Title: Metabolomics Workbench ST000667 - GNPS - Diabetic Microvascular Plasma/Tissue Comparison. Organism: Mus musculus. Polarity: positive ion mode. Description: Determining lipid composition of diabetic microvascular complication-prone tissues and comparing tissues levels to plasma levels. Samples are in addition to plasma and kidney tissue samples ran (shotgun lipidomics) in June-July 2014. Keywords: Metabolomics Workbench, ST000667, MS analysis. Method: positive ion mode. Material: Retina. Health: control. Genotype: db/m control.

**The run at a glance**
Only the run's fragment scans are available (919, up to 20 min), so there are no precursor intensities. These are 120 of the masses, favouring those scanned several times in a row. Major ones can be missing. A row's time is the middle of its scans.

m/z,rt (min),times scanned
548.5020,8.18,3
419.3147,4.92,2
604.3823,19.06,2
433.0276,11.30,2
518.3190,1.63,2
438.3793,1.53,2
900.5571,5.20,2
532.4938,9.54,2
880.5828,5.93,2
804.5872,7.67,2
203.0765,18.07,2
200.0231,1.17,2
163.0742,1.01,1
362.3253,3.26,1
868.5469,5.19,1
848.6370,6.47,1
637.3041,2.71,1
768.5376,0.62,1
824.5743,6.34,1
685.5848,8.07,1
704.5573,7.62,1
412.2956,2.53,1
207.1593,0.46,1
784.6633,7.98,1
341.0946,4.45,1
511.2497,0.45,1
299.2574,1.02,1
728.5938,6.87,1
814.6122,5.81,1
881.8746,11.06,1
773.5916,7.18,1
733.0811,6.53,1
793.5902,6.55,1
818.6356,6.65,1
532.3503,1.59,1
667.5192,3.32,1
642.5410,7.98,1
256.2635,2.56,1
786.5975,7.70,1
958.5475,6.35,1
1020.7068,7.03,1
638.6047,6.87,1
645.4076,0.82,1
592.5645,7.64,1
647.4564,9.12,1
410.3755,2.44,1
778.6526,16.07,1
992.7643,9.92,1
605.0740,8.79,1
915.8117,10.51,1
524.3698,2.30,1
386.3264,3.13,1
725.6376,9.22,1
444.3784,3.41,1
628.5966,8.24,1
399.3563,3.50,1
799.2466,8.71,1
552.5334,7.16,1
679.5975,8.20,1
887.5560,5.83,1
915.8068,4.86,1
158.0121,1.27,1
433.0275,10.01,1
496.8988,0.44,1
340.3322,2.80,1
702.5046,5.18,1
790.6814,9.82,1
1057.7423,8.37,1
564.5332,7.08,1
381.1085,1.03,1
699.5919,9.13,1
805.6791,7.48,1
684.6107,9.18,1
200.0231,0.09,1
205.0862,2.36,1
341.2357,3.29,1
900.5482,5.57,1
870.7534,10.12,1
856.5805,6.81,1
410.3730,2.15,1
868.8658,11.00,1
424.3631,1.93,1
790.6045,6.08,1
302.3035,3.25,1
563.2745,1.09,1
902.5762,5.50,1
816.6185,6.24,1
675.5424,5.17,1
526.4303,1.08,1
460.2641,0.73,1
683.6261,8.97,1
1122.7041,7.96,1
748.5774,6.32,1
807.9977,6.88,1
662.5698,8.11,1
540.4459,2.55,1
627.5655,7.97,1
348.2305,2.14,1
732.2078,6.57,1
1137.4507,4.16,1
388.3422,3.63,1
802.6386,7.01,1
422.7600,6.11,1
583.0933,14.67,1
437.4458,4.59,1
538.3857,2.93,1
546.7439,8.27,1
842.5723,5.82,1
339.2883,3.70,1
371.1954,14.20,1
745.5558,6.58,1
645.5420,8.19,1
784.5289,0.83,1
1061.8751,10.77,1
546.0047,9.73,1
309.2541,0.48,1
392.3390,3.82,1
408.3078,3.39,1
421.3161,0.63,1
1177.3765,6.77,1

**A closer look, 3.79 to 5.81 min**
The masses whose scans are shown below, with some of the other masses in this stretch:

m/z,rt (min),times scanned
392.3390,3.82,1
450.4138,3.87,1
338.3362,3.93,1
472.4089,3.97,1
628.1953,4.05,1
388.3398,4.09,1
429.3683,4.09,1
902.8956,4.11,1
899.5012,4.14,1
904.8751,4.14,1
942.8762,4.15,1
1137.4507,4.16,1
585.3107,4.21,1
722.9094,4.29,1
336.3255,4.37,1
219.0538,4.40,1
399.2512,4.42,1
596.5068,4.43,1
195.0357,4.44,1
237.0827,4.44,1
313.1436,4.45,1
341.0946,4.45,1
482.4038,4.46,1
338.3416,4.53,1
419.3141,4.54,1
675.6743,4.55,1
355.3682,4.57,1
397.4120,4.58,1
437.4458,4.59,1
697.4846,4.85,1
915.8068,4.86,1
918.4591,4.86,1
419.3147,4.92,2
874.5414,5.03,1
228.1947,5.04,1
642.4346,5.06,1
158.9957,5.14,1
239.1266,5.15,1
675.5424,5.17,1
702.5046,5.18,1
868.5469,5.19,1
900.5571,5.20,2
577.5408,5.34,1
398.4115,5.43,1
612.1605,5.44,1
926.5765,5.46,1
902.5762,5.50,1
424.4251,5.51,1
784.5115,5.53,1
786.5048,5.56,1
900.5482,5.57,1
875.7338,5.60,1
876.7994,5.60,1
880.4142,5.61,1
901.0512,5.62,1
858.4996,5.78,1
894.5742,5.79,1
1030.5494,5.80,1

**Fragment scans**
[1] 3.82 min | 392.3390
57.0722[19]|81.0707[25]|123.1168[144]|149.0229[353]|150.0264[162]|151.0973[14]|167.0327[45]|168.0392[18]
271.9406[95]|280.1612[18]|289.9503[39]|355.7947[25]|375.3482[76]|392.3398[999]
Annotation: By mass alone: 168.0392 C6H6N3O3+, 123.1168 C9H15+, 81.0707 C6H9+. No formula scored well. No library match.

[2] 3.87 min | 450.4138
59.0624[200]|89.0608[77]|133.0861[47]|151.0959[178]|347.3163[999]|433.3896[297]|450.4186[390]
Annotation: Best ion formula, uncertain: C25H56NO5+. Confidence 0.61.
Peak assignments:
151.0959 C6H15O4+
347.3163 C20H43O4+
433.3896 C25H53O5+ (loss of NH3)
450.4186 C25H56NO5+ precursor

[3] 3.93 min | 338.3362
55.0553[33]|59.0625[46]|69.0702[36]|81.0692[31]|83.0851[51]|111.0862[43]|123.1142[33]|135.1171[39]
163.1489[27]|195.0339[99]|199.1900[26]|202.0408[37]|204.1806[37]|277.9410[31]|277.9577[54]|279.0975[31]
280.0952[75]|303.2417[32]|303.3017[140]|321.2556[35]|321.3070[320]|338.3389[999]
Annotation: By mass alone: 135.1171 C10H15+, 83.0851 C6H11+, 81.0692 C6H9+, 69.0702 C5H9+, 55.0553 C4H7+. No formula scored well. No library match.

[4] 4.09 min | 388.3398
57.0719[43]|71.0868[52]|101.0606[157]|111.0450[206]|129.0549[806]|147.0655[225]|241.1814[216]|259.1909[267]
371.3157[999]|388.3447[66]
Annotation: Likely Di(2-ethylhexyl) adipate, CCCCC(CC)COC(=O)CCCCC(=O)OCC(CC)CCCC (C22H42O4, [M+NH4]+). Confidence 0.74. Likely class: Fatty Acyls.
Peak assignments:
101.0606 C5H9O2+
111.0450 C6H7O2+
129.0549 C6H9O3+
147.0655 C6H11O4+
259.1909 C14H27O4+ (*OC(=O)CCCCC(=O)OCC(CC)CCCC)
371.3157 C22H43O4+ (loss of NH3)
388.3447 C22H46NO4+ precursor
Candidates for C22H42O4 [M+NH4]+, with the chance of each:
Di(2-ethylhexyl) adipate, CCCCC(CC)COC(=O)CCCCC(=O)OCC(CC)CCCC 0.74
Dioctyl adipate, CCCCCCCCOC(=O)CCCCC(=O)OCCCCCCCC 0.07
something else 0.19

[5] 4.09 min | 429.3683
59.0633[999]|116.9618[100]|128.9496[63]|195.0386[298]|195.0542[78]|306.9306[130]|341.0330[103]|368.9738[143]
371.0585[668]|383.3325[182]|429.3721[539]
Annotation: Ion formula C24H49N2O4+; adduct and structure open. Another ion of the same compound would help confirm this.

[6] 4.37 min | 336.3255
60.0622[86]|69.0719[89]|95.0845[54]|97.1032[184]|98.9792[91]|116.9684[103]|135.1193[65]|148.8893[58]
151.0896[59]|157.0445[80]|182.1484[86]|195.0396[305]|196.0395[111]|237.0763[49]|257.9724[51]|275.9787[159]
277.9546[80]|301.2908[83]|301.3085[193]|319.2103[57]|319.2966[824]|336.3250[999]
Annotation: Best ion formula, uncertain: C22H42NO+.

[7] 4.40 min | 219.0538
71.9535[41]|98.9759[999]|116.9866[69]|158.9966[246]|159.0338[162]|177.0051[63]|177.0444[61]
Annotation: Reads as metal adduct ion. Confidence 0.60.

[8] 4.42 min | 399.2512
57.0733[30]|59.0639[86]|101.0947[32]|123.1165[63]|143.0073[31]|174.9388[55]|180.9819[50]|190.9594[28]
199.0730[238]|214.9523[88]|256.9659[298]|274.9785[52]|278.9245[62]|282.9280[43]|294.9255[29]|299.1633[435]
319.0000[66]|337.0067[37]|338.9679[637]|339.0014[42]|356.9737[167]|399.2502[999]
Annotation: Ion formula C18H40O7P+; adduct and structure open.

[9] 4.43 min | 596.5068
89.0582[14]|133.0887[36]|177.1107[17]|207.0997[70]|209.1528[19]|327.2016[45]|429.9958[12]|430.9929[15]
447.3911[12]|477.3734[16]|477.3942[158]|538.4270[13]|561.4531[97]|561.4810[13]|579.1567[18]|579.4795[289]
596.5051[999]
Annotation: [M+NH4]+ of C32H66O8; a weak lead is CCCCCCCCCCCCCCCCCCOCCOCCOCCOCCOCCOCCOCCO or something close to it. Confidence 0.58. Likely class: Organooxygen compounds. A better scan would help confirm this.
Peak assignments:
209.1528 C13H21O2+
327.2016 C14H31O8+
579.4795 C32H67O8+ (loss of NH3)
596.5051 C32H70NO8+ precursor

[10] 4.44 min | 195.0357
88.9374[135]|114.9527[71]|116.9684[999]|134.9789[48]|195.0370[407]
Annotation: Reads as inorganic or metal-containing ion. Confidence 0.80.

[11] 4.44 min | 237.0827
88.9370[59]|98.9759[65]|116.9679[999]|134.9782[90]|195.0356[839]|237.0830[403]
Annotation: Reads as inorganic or metal-containing ion. Confidence 0.93.

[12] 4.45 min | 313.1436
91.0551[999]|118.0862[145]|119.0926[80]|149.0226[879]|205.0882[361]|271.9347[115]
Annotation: Best ion formula, uncertain: C19H21O4+. This spectrum alone may not be enough to confirm it. Confidence 0.68.
Peak assignments:
91.0551 C7H7+
149.0226 C8H5O3+
Candidates for C19H20O4 [M+H]+, with the chance of each:
Benzyl butyl phthalate, CCCCOC(=O)c1ccccc1C(=O)OCc1ccccc1 0.56
something else 0.44

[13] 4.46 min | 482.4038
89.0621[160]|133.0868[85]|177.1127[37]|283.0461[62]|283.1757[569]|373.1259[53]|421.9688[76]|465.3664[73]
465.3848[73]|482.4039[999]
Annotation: C25H56NO7+; most likely C25H52O7 as [M+NH4]+. No structure assigned. A better scan would help confirm this. Confidence 0.89.
Peak assignments:
283.1757 C12H27O7+
482.4039 C25H56NO7+ precursor
Candidates for C25H52O7 [M+NH4]+, with the chance of each:
CCCCCCCCCCCCCOCCOCCOCCOCCOCCOCCO 0.21
CCCCCCCCCCCC(C)OCCOCCOCCOCCOCCOCCO (in silico) 0.07
something else 0.72

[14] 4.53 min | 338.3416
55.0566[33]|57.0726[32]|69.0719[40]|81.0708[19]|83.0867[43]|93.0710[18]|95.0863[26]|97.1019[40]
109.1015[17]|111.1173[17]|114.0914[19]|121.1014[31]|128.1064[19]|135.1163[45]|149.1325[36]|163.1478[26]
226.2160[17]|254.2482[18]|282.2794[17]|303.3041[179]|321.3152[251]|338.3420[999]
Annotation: Lipid FA 22:1 amide (C22H43NO, [M+H]+), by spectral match. Class: fatty acid amide.
Peak assignments:
81.0708 C6H9+
93.0710 C7H9+
95.0863 C7H11+
97.1019 C7H13+
109.1015 C8H13+
111.1173 C8H15+
114.0914 C6H12NO+
121.1014 C9H13+
128.1064 C7H14NO+
135.1163 C10H15+
149.1325 C11H17+
163.1478 C12H19+
226.2160 C14H28NO+
254.2482 C16H32NO+ (loss of C6H12)
303.3041 C22H39+ (loss of H2O + NH3)
321.3152 C22H41O+ (loss of NH3)
338.3420 C22H44NO+ precursor

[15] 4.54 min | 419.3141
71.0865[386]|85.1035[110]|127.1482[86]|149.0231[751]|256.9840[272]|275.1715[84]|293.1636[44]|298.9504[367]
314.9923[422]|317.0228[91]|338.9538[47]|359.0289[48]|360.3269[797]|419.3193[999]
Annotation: By mass alone: 127.1482 C9H19+, 71.0865 C5H11+. No formula scored well. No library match.

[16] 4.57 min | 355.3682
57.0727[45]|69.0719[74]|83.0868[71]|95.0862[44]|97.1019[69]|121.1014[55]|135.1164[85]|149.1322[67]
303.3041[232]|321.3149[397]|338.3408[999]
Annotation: Comes out with scan 14, and together they fit one molecule, C22H43NO, as [M+H]+ there and [M+NH4]+ here. So this ion is probably C22H47N2O+.
Peak assignments:
95.0862 C7H11+
97.1019 C7H13+
121.1014 C9H13+
135.1164 C10H15+
149.1322 C11H17+
338.3408 C22H44NO+ (loss of NH3)

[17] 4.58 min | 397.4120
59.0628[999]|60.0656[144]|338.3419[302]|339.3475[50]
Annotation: C25H53N2O+; most likely C25H53N2O as [M]+. No structure assigned. Some main peaks are unassigned, so the spectrum may be mixed.

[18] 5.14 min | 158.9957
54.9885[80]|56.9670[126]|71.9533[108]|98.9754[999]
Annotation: Reads as inorganic or metal-containing ion. Confidence 0.80.

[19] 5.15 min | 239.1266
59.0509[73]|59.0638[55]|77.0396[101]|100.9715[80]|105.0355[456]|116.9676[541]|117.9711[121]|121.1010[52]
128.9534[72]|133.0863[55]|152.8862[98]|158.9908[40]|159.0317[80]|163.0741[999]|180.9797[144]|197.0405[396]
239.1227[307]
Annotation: Best ion formula, uncertain: C13H19O4+. This spectrum alone may not be enough to confirm it.

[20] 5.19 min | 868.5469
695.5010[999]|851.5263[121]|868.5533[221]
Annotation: Best ion formula, uncertain: C50H79NO9P+. Another ion of the same compound would help confirm this. Confidence 0.51.
Peak assignments:
851.5263 C50H76O9P+ (loss of NH3)
868.5533 C50H79NO9P+ precursor

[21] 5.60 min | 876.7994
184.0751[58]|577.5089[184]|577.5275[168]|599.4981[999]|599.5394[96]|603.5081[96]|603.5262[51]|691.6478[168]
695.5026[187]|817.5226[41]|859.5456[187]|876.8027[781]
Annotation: Ion formula C55H106NO6+; adduct and structure open.

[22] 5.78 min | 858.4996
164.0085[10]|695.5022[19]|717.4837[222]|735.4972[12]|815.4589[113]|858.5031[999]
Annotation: Best ion formula, uncertain: C49H74NNaO8P+.

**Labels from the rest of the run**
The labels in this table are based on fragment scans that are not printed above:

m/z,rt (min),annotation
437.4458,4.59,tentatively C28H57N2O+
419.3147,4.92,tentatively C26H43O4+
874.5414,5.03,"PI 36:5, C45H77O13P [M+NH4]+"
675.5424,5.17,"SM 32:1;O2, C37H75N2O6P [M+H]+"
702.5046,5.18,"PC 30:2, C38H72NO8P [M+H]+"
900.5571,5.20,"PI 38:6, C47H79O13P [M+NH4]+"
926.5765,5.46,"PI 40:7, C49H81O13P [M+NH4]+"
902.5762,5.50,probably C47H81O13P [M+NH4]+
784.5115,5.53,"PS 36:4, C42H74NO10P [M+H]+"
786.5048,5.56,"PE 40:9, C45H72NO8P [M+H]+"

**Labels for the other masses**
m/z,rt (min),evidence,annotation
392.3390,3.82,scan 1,no label
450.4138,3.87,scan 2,tentatively C25H56NO5+
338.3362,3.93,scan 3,no label
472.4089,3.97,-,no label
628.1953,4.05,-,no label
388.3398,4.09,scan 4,"likely Di(2-ethylhexyl) adipate, C22H42O4 [M+NH4]+, usually a lab contaminant"
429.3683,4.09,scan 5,probably C24H49N2O4+
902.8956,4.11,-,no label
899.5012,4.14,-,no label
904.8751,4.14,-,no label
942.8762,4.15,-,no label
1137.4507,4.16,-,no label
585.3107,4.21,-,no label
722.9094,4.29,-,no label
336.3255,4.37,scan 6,tentatively C22H42NO+
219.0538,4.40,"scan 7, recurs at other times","probably a metal adduct ion (perhaps background, or a peak's tail)"
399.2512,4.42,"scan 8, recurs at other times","probably C18H40O7P+ (perhaps background, or a peak's tail)"
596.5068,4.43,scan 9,"tentatively CCCCCCCCCCCCCCCCCCOCCOCCOCCOCCOCCOCCOCCO or an isomer, C32H66O8 [M+NH4]+, usually a lab contaminant"
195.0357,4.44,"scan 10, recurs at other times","probably an inorganic or metal-containing ion (perhaps background, or a peak's tail)"
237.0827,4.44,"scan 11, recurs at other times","probably an inorganic or metal-containing ion (perhaps background, or a peak's tail)"
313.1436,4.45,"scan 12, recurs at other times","tentatively C19H21O4+ (perhaps background, or a peak's tail)"
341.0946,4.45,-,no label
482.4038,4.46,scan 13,probably C25H52O7 [M+NH4]+
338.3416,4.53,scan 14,"putatively FA 22:1 amide, C22H43NO [M+H]+, usually a lab contaminant"
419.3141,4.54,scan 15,no label
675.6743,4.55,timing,"probably [2M+H]+ of the molecule that gives 338.3416 (putatively FA 22:1 amide), usually a lab contaminant"
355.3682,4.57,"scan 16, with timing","probably [M+NH4]+ of the molecule that gives 338.3416 (putatively FA 22:1 amide), usually a lab contaminant"
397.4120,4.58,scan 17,probably C25H53N2O [M]+ (the spectrum may be mixed)
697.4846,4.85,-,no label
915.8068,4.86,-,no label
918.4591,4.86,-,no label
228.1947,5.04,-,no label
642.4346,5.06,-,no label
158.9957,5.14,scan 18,probably an inorganic or metal-containing ion
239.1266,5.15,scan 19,tentatively C13H19O4+
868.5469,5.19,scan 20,tentatively C50H79NO9P+
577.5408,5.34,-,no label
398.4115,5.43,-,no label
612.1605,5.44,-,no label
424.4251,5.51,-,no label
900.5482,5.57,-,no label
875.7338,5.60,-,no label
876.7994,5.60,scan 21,probably C55H106NO6+
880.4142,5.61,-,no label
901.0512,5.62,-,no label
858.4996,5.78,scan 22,tentatively C49H74NNaO8P+
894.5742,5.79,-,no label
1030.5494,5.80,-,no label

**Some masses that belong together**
- At 4.53 min, 3 masses probably come from one molecule, putatively FA 22:1 amide (C22H43NO), usually a lab contaminant: 338.3416 [M+H]+, 355.3682 [M+NH4]+ and 675.6743 [2M+H]+.